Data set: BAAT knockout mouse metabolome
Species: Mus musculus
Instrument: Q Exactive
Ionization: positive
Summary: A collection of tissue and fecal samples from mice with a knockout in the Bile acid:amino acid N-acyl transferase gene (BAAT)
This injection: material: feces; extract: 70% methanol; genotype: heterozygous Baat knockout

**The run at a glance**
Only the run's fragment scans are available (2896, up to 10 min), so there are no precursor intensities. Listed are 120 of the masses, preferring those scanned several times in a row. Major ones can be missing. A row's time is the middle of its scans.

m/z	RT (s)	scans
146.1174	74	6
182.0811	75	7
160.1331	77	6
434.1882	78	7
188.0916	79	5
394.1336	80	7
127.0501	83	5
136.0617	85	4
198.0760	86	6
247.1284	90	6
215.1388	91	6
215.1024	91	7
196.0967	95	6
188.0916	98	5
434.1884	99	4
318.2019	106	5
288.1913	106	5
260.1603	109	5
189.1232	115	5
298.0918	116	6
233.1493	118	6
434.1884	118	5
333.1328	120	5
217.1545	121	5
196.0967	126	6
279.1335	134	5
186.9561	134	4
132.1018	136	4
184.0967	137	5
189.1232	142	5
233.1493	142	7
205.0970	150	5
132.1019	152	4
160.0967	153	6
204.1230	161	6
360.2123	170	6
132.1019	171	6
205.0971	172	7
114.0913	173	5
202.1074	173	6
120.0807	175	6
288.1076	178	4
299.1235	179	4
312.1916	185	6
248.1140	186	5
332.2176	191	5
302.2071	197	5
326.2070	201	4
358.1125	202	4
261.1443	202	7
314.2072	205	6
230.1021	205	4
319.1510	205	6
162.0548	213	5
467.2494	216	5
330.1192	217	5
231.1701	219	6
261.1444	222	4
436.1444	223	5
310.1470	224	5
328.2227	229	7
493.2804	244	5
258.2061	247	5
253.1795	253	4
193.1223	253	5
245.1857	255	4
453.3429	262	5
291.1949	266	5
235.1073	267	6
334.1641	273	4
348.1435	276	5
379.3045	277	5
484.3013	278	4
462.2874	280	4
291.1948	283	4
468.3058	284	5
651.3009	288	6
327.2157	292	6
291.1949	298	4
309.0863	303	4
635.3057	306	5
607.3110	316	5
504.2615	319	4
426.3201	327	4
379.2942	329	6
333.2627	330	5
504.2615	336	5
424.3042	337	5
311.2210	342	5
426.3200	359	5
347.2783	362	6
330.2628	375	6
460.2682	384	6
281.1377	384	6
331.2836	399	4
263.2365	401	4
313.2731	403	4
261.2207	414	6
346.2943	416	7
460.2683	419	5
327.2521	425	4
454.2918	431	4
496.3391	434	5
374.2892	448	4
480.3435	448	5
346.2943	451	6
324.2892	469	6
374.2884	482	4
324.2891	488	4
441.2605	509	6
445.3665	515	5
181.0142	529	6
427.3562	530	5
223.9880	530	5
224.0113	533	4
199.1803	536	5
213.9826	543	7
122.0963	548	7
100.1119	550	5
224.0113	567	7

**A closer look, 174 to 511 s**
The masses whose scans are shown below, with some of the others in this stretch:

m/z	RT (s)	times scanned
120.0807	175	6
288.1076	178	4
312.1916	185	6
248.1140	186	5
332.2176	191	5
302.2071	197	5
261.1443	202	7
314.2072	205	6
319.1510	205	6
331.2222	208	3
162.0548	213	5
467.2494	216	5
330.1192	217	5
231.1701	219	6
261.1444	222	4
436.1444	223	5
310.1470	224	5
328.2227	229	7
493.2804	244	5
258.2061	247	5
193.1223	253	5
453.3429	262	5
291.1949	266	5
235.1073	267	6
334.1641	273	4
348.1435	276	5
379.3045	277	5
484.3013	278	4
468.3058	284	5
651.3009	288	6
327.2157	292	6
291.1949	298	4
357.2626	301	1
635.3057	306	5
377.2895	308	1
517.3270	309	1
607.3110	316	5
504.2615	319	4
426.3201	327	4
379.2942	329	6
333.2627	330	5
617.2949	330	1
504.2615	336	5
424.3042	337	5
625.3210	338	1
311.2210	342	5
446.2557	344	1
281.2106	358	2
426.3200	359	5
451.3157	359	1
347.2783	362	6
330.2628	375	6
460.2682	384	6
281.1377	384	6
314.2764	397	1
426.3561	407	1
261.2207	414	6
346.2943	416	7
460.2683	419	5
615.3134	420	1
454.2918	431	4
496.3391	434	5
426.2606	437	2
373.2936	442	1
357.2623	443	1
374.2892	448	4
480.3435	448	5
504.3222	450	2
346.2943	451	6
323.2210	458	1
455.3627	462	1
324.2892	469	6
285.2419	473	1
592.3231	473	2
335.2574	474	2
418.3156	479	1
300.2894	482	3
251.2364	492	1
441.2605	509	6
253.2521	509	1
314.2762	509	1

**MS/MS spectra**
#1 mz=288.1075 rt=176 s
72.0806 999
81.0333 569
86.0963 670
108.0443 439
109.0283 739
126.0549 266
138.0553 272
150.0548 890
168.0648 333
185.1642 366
Tentative composition C12H18NO7+. Confidence 0.78.
Fragment ions:
- 72.0806 C4H10N+
- 81.0333 C5H5O+
- 86.0963 C5H12N+
- 108.0443 C6H6NO+ loss of C6H12O6
- 109.0283 C6H5O2+ loss of C6H13NO5
- 126.0549 C6H8NO2+ loss of C6H10O5
- 138.0553 C7H8NO2+ loss of C5H10O5
- 150.0548 C8H8NO2+ loss of C4H10O5
- 168.0648 C8H10NO3+ loss of C4H8O4
Possible structures (probability):
- CC(=O)OCC1OC2OC(C)=NC2C(O)C1OC(C)=O as [M+H]+, p=0.11
- CC(=O)NC1C(O)OC(COC(C)=O)C(OC(C)=O)C1O as [M+H-H2O]+ (in silico), p=0.05
- CC(=O)NC1C2OCC(O2)C(OC(C)=O)C1OC(C)=O as [M+H]+, p=0.03
- none of these, p=0.81

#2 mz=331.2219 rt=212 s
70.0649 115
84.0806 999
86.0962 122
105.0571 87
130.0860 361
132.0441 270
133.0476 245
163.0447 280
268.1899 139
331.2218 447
Ion C16H31N2O5+, likely [M+H]+ of C16H30N2O5; structure open. Confidence 0.90. Likely class: Carboxylic acids and derivatives.
Fragment ions:
- 70.0649 C4H8N+
- 84.0806 C5H10N+
- 86.0962 C5H12N+
- 130.0860 C6H12NO2+
- 132.0441 C8H6NO+
- 268.1899 C15H26NO3+ loss of CH5NO2
- 331.2218 C16H31N2O5+ (precursor)
Possible structures for C16H30N2O5 [M+H]+ (probability):
- NC(CCCCNC(=O)CCCCCCCCC(=O)O)C(=O)O (in silico), p=0.12
- NCCCCC(NC(=O)CCCCCCCCC(=O)O)C(=O)O (in silico), p=0.07
- none of these, p=0.81

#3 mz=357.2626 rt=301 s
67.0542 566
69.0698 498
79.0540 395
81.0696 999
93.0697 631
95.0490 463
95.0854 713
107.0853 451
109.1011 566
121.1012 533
Low-mass fragments fit 109.1011 C8H13+, 107.0853 C8H11+, 95.0854 C7H11+, 95.0490 C6H7O+, 93.0697 C7H9+, 81.0696 C6H9+, 79.0540 C6H7+, 69.0698 C5H9+, 67.0542 C5H7+.

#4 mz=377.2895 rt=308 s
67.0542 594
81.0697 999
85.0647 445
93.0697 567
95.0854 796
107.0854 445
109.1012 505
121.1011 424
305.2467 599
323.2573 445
Ion C20H41O6+, likely [M+H]+ of C20H40O6; structure open. Confidence 0.90.
Fragment ions:
- 67.0542 C5H7+
- 81.0697 C6H9+
- 85.0647 C5H9O+
- 93.0697 C7H9+
- 95.0854 C7H11+
- 107.0854 C8H11+
- 109.1012 C8H13+
- 305.2467 C20H33O2+
- 323.2573 C20H35O3+ loss of 3 H2O

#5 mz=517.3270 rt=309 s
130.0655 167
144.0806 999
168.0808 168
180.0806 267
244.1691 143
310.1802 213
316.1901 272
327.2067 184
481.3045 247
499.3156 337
Candidate ion formulas, none certain: C29H45N2O6+, score 0.83. The first would be C29H44N2O6 as [M+H]+. Assuming C29H45N2O6+: fragments: 499.3156 C29H43N2O5+, 481.3045 C29H41N2O4+, 327.2067 C20H27N2O2+, 316.1901 C19H26NO3+, 310.1802 C20H24NO2+, 244.1691 C16H22NO+, 180.0806 C13H10N+, 168.0808 C12H10N+, 144.0806 C10H10N+, 130.0655 C9H8N+. Precursor loses H2O to 499.3156.

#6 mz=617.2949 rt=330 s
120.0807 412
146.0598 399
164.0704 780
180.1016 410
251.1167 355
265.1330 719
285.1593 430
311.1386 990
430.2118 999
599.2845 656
Ion C34H41N4O7+, likely [M+H]+ of C34H40N4O7; structure open. Confidence 0.99. Likely class: Tetrapyrroles and derivatives.
Fragment ions:
- 120.0807 C8H10N+
- 146.0598 C9H8NO+
- 164.0704 C9H10NO2+
- 180.1016 C10H14NO2+
- 251.1167 C16H15N2O+
- 265.1330 C17H17N2O+
- 285.1593 C17H21N2O2+
- 311.1386 C18H19N2O3+
- 430.2118 C26H28N3O3+ loss of C8H13NO4
- 599.2845 C34H39N4O6+ loss of H2O
Possible structures for C34H40N4O7 [M+H]+ (probability):
- C=CC1=C(C)C(Cc2[nH]c(C3c4[nH]c(Cc5[nH]c(C=O)c(C)c5CC)c(C)c4C(O)C3C(=O)O)c(CCC(=O)O)c2C)NC1=O (in silico), p=0.18
- none of these, p=0.82

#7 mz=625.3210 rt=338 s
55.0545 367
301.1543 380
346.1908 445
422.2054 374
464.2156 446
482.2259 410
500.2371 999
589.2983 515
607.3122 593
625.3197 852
Ion C33H45N4O8+, likely [M+H]+ of C33H44N4O8; structure open. Confidence 0.93. Likely class: Tetrapyrroles and derivatives.
Fragment ions:
- 55.0545 C4H7+
- 301.1543 C17H21N2O3+
- 346.1908 C22H24N3O+
- 422.2054 C24H28N3O4+
- 464.2156 C26H30N3O5+ loss of C7H15NO3
- 482.2259 C26H32N3O6+ loss of C7H13NO2
- 500.2371 C26H34N3O7+ loss of C7H11NO
- 607.3122 C33H43N4O7+ loss of H2O
- 625.3197 C33H45N4O8+ (precursor)

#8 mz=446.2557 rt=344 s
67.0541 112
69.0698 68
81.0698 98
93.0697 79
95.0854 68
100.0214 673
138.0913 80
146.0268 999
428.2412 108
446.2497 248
Candidate ion formulas, none certain: C22H40NO6S+, score 0.84. The first would be C22H39NO6S as [M+H]+. Assuming C22H40NO6S+: assigned product ions: 146.0268 C5H8NO2S+, 138.0913 C8H12NO+, 100.0214 C4H6NS+, 95.0854 C7H11+, 93.0697 C7H9+, 81.0698 C6H9+, 69.0698 C5H9+, 67.0541 C5H7+.

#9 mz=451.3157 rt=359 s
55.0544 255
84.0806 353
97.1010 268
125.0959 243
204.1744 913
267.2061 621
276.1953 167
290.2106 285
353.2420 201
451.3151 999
Ion C25H43N2O5+, likely [M+H]+ of C25H42N2O5; structure open. Confidence 0.72.
Fragment ions:
- 55.0544 C4H7+
- 84.0806 C5H10N+
- 97.1010 C7H13+
- 125.0959 C8H13O+
- 204.1744 C14H22N+
- 267.2061 C15H27N2O2+ loss of C10H16O3
- 276.1953 C17H26NO2+ loss of C8H17NO3
- 290.2106 C18H28NO2+ loss of C7H15NO3
- 353.2420 C19H33N2O4+ loss of C6H10O
- 451.3151 C25H43N2O5+ (precursor)

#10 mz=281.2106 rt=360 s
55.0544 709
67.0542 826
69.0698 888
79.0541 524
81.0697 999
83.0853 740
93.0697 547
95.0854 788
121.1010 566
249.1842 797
Ion formula C17H29O3+; adduct and structure open. Confidence 1.00.
Fragment ions:
- 55.0544 C4H7+
- 67.0542 C5H7+
- 69.0698 C5H9+
- 79.0541 C6H7+
- 81.0697 C6H9+
- 83.0853 C6H11+ loss of C11H18O3
- 93.0697 C7H9+ loss of C10H20O3
- 95.0854 C7H11+ loss of C10H18O3
- 249.1842 C16H25O2+ loss of CH4O

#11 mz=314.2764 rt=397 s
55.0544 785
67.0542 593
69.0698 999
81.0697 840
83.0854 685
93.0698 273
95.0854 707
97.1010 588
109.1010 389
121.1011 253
Tentative composition C19H37O3+. What was isolated is the M+1 isotope of that ion. Confidence 0.84.

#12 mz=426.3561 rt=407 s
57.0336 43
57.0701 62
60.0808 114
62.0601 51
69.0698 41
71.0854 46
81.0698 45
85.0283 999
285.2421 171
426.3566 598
[M+H]+ of CAR 18:1, C25H47NO4 (rule-based lipid annotation).
Fragment ions:
- 57.0336 C3H5O+
- 57.0701 C4H9+
- 60.0808 C3H10N+
- 62.0601 C2H8NO+
- 69.0698 C5H9+
- 71.0854 C5H11+
- 81.0698 C6H9+
- 85.0283 C4H5O2+
- 285.2421 C17H33O3+ loss of C8H15NO
- 426.3566 C25H48NO4+ (precursor)

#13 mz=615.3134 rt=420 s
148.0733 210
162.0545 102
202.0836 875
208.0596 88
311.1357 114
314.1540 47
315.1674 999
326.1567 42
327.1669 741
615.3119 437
Ion C33H44N4NaO6+, likely [M+Na]+ of C33H44N4O6; structure open. Confidence 0.96.
Fragment ions:
- 148.0733 C7H11NNaO+
- 162.0545 C9H8NO2+
- 202.0836 C10H13NNaO2+
- 208.0596 C10H10NO4+
- 314.1540 C22H20NO+
- 315.1674 C16H24N2NaO3+
- 326.1567 C14H25NNaO6+
- 615.3119 C33H44N4NaO6+ (precursor)
Possible structures for C33H44N4O6 [M+Na]+ (probability):
- C=CC1=C(C)C(Cc2[nH]c(CC3=C(CCC(=O)O)C(C)C(=CC4NC(=O)C(C)C4CC)N3)c(CCC(=O)O)c2C)NC1=O, p=0.14
- none of these, p=0.86

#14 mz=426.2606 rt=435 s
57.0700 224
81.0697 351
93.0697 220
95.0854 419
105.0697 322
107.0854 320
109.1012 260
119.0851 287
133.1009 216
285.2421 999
Fragments are those of a lysophosphatidylethanolamine. Mass fits LPE 14:0, C19H40NO7P, as [M+H]+.
Fragment ions:
- 57.0700 C4H9+
- 81.0697 C6H9+
- 93.0697 C7H9+
- 95.0854 C7H11+
- 105.0697 C8H9+
- 107.0854 C8H11+
- 109.1012 C8H13+
- 119.0851 C9H11+
- 133.1009 C10H13+
- 285.2421 C17H33O3+ loss of C2H8NO4P

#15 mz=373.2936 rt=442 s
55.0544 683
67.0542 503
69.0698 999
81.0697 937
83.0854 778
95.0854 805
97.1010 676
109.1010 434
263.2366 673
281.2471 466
Tentatively the lipid MG 18:1;O (C21H40O5, [M+H]+). Confidence 0.55.
Fragment ions:
- 55.0544 C4H7+
- 67.0542 C5H7+
- 69.0698 C5H9+
- 81.0697 C6H9+
- 83.0854 C6H11+
- 95.0854 C7H11+
- 97.1010 C7H13+
- 109.1010 C8H13+
- 263.2366 C18H31O+
- 281.2471 C18H33O2+ loss of C3H8O3

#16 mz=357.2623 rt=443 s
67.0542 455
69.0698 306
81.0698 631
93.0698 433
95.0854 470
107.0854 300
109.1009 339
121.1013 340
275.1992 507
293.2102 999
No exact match. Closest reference: FA 18:1;O2 ([M+H]+ 315.2530), shifted by +42.0106 (+C2H2O). 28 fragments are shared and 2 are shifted. So [M+H]+ of C20H36O5. The formula is firmer than the structure.
Fragment ions:
- 67.0542 C5H7+
- 69.0698 C5H9+
- 81.0698 C6H9+
- 93.0698 C7H9+
- 95.0854 C7H11+
- 107.0854 C8H11+
- 109.1009 C8H13+

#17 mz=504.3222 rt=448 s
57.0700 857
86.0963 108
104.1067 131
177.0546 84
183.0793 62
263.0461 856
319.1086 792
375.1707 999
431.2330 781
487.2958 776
Tentatively CC(C)(C)c1cc2c(c(C(C)(C)C)c1)OP(=O)(O)Oc1c(cc(C(C)(C)C)cc1C(C)(C)C)C2 (C29H43O4P, [M+NH4]+). Confidence 0.60.
Fragment ions:
- 57.0700 C4H9+
- 183.0793 C13H11O+
- 263.0461 C13H12O4P+
- 319.1086 C17H20O4P+ loss of C12H27N
- 375.1707 C21H28O4P+ loss of C8H19N
- 431.2330 C25H36O4P+ loss of C4H11N
- 487.2958 C29H44O4P+ loss of NH3
Possible structures for C29H43O4P [M+NH4]+ (probability):
- CC(C)(C)c1cc2c(c(C(C)(C)C)c1)OP(=O)(O)Oc1c(cc(C(C)(C)C)cc1C(C)(C)C)C2, p=0.60
- none of these, p=0.40

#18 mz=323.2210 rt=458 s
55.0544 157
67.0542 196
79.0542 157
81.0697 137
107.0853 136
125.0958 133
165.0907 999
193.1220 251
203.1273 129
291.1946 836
Ion formula C19H31O4+; adduct and structure open. Confidence 0.98.
Fragment ions:
- 55.0544 C4H7+
- 67.0542 C5H7+
- 79.0542 C6H7+
- 81.0697 C6H9+
- 107.0853 C8H11+
- 125.0958 C8H13O+ loss of C11H18O3
- 165.0907 C10H13O2+ loss of C9H18O2
- 193.1220 C12H17O2+ loss of C7H14O2
- 203.1273 C10H19O4+ loss of C9H12
- 291.1946 C18H27O3+ loss of CH4O

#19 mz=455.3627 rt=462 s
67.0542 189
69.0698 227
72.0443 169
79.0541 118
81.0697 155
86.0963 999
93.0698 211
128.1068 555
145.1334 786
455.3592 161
Ion C29H47N2O2+, likely [M+H]+ of C29H46N2O2; structure open. Confidence 0.85.
Fragment ions:
- 67.0542 C5H7+
- 69.0698 C5H9+
- 72.0443 C3H6NO+
- 79.0541 C6H7+
- 81.0697 C6H9+
- 86.0963 C5H12N+
- 93.0698 C7H9+
- 128.1068 C7H14NO+
- 145.1334 C7H17N2O+
- 455.3592 C29H47N2O2+ (precursor)

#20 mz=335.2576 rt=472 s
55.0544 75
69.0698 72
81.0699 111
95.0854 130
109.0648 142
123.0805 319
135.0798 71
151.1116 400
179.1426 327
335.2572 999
Level 3: related to FA 18:4 ethyl ester, with +CH2O (+30.0106 Da). (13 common, 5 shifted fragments) Formula C21H34O3, [M+H]+. Treat the relationship as a lead only.
Fragment ions:
- 55.0544 C4H7+
- 69.0698 C5H9+
- 81.0699 C6H9+
- 95.0854 C7H11+
- 109.0648 C7H9O+
- 123.0805 C8H11O+
- 135.0798 C9H11O+
- 151.1116 C10H15O+ loss of C11H20O2
- 179.1426 C12H19O+ loss of C9H16O2
- 335.2572 C21H35O3+ (precursor)

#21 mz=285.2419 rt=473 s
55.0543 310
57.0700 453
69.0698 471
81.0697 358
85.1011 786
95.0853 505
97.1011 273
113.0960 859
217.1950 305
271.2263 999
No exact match. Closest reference: FA 18:2;O ([M+H]+ 297.2424), shifted by -12.0000 (-C). 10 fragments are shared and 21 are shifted. Formula C17H32O3, [M+H]+. Treat the relationship as a lead only.
Fragment ions:
- 55.0543 C4H7+
- 57.0700 C4H9+
- 69.0698 C5H9+
- 81.0697 C6H9+
- 85.1011 C6H13+
- 95.0853 C7H11+ loss of C10H22O3
- 97.1011 C7H13+ loss of C10H20O3
- 113.0960 C7H13O+ loss of C10H20O2

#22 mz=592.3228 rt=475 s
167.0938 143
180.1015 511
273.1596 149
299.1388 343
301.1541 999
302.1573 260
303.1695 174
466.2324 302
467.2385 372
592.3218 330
No confident match or formula.

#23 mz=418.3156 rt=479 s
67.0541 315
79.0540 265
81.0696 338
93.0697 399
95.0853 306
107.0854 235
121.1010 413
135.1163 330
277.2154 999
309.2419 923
Tentative composition C22H44NO6+. This ion alone may not settle the call. Confidence 0.86.
Fragment ions:
- 67.0541 C5H7+
- 79.0540 C6H7+
- 81.0696 C6H9+
- 93.0697 C7H9+
- 95.0853 C7H11+
- 107.0854 C8H11+
- 135.1163 C10H15+
- 309.2419 C19H33O3+

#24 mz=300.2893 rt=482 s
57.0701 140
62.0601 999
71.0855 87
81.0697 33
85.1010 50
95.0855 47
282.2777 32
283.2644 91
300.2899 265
C18H37NO2, seen as [M+H]+. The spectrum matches Palmitoylethanolamide, C(CCC)CCCCCCCCCCCC(=O)NCCO (MSI level 2). Chain, branch and double-bond positions are not determined.
Fragment ions:
- 57.0701 C4H9+
- 62.0601 C2H8NO+
- 71.0855 C5H11+
- 81.0697 C6H9+
- 85.1010 C6H13+
- 95.0855 C7H11+
- 282.2777 C18H36NO+ loss of H2O
- 300.2899 C18H38NO2+ (precursor)

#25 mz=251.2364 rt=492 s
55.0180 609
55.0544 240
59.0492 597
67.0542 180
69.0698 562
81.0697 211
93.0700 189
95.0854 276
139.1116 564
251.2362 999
Ion formula C17H31O+; adduct and structure open. Confidence 0.99.
Fragment ions:
- 55.0180 C3H3O+ loss of C14H28
- 55.0544 C4H7+ loss of C13H24O
- 59.0492 C3H7O+ loss of C14H24
- 67.0542 C5H7+ loss of C12H24O
- 69.0698 C5H9+ loss of C12H22O
- 81.0697 C6H9+ loss of C11H22O
- 93.0700 C7H9+ loss of C10H22O
- 95.0854 C7H11+ loss of C10H20O
- 139.1116 C9H15O+ loss of C8H16
- 251.2362 C17H31O+ (precursor)

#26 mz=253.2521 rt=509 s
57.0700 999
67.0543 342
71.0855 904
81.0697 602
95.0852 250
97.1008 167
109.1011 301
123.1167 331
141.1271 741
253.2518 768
Ion formula C17H33O+; adduct and structure open. Confidence 1.00. Likely class: Fatty Acyls.
Fragment ions:
- 57.0700 C4H9+ loss of C13H24O
- 67.0543 C5H7+ loss of C12H26O
- 71.0855 C5H11+ loss of C12H22O
- 81.0697 C6H9+ loss of C11H24O
- 95.0852 C7H11+ loss of C10H22O
- 97.1008 C7H13+ loss of C10H20O
- 109.1011 C8H13+ loss of C9H20O
- 123.1167 C9H15+ loss of C8H18O
- 141.1271 C9H17O+ loss of C8H16
- 253.2518 C17H33O+ (precursor)

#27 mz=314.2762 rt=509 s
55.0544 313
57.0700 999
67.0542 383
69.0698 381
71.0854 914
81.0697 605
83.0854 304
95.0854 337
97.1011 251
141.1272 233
Ion C19H37O3+, likely [M+H]+ of C19H36O3; structure open. What was isolated is the M+1 isotope of that ion. Confidence 0.92.

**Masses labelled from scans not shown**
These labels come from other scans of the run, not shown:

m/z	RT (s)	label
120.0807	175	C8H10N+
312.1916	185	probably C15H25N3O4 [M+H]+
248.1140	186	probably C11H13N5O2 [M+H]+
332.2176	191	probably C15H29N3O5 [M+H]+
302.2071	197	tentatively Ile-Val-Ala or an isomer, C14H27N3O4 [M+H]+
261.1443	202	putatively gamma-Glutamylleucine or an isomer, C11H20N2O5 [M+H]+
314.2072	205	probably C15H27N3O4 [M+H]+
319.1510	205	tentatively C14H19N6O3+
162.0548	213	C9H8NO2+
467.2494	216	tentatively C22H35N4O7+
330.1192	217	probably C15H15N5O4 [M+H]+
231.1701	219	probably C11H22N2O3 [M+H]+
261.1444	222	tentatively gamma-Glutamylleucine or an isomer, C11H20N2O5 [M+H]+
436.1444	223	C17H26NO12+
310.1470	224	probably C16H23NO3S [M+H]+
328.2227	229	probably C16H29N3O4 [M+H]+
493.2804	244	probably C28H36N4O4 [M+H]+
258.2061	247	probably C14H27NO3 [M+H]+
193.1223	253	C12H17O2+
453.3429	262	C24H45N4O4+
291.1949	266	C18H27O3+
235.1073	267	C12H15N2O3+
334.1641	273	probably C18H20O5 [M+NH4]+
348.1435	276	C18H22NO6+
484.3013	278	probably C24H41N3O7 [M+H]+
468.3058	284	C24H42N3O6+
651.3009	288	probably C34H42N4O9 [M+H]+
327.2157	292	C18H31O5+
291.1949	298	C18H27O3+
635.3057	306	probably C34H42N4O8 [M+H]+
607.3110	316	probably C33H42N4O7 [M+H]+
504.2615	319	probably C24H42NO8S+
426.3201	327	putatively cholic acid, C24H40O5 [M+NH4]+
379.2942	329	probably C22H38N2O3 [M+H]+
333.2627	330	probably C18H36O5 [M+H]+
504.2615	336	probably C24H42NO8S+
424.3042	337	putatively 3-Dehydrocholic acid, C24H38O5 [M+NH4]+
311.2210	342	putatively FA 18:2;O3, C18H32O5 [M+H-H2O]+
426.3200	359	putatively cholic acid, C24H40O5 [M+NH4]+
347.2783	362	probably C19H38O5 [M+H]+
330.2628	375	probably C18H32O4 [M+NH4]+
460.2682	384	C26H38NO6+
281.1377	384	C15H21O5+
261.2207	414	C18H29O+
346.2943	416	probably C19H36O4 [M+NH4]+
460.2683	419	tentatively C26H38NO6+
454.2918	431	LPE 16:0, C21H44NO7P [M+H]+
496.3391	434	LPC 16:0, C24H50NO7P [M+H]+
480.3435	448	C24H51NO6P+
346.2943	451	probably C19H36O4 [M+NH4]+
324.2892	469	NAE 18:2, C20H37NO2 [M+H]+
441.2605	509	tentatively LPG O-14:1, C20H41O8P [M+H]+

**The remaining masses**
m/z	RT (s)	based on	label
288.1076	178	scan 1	tentatively C12H18NO7+
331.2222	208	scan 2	probably C16H30N2O5 [M+H]+
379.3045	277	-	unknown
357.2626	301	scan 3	unknown
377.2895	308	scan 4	probably C20H40O6 [M+H]+
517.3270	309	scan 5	unknown
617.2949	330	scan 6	probably C34H40N4O7 [M+H]+
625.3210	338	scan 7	probably C33H44N4O8 [M+H]+
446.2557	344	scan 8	unknown
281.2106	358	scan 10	C17H29O3+
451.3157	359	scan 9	probably C25H42N2O5 [M+H]+
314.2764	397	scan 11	perhaps an isotope peak of C19H37O3+
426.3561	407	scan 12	CAR 18:1, C25H47NO4 [M+H]+
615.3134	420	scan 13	probably C33H44N4O6 [M+Na]+
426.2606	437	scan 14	LPE 14:0, C19H40NO7P [M+H]+
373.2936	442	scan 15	tentatively MG 18:1;O, C21H40O5 [M+H]+
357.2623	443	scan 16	probably C20H36O5 [M+H]+
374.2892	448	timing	probably [M+NH4]+ of the molecule that gives 357.2623 (C20H36O5)
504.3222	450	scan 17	tentatively CC(C)(C)c1cc2c(c(C(C)(C)C)c1)OP(=O)(O)Oc1c(cc(C(C)(C)C)cc1C(C)(C)C)C2, C29H43O4P [M+NH4]+, usually a lab contaminant
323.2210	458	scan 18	C19H31O4+
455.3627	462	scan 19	probably C29H46N2O2 [M+H]+
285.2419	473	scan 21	probably C17H32O3 [M+H]+
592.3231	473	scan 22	unknown
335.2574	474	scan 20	probably C21H34O3 [M+H]+
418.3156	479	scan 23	tentatively C22H44NO6+
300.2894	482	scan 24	putatively Palmitoylethanolamide or an isomer, C18H37NO2 [M+H]+
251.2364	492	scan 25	C17H31O+
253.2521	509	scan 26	C17H33O+
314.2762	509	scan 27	perhaps an isotope peak of C19H37O3+

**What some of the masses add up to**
- At 443 s, 2 masses probably come from one molecule, C20H36O5: 357.2623 [M+H]+ and 374.2892 [M+NH4]+.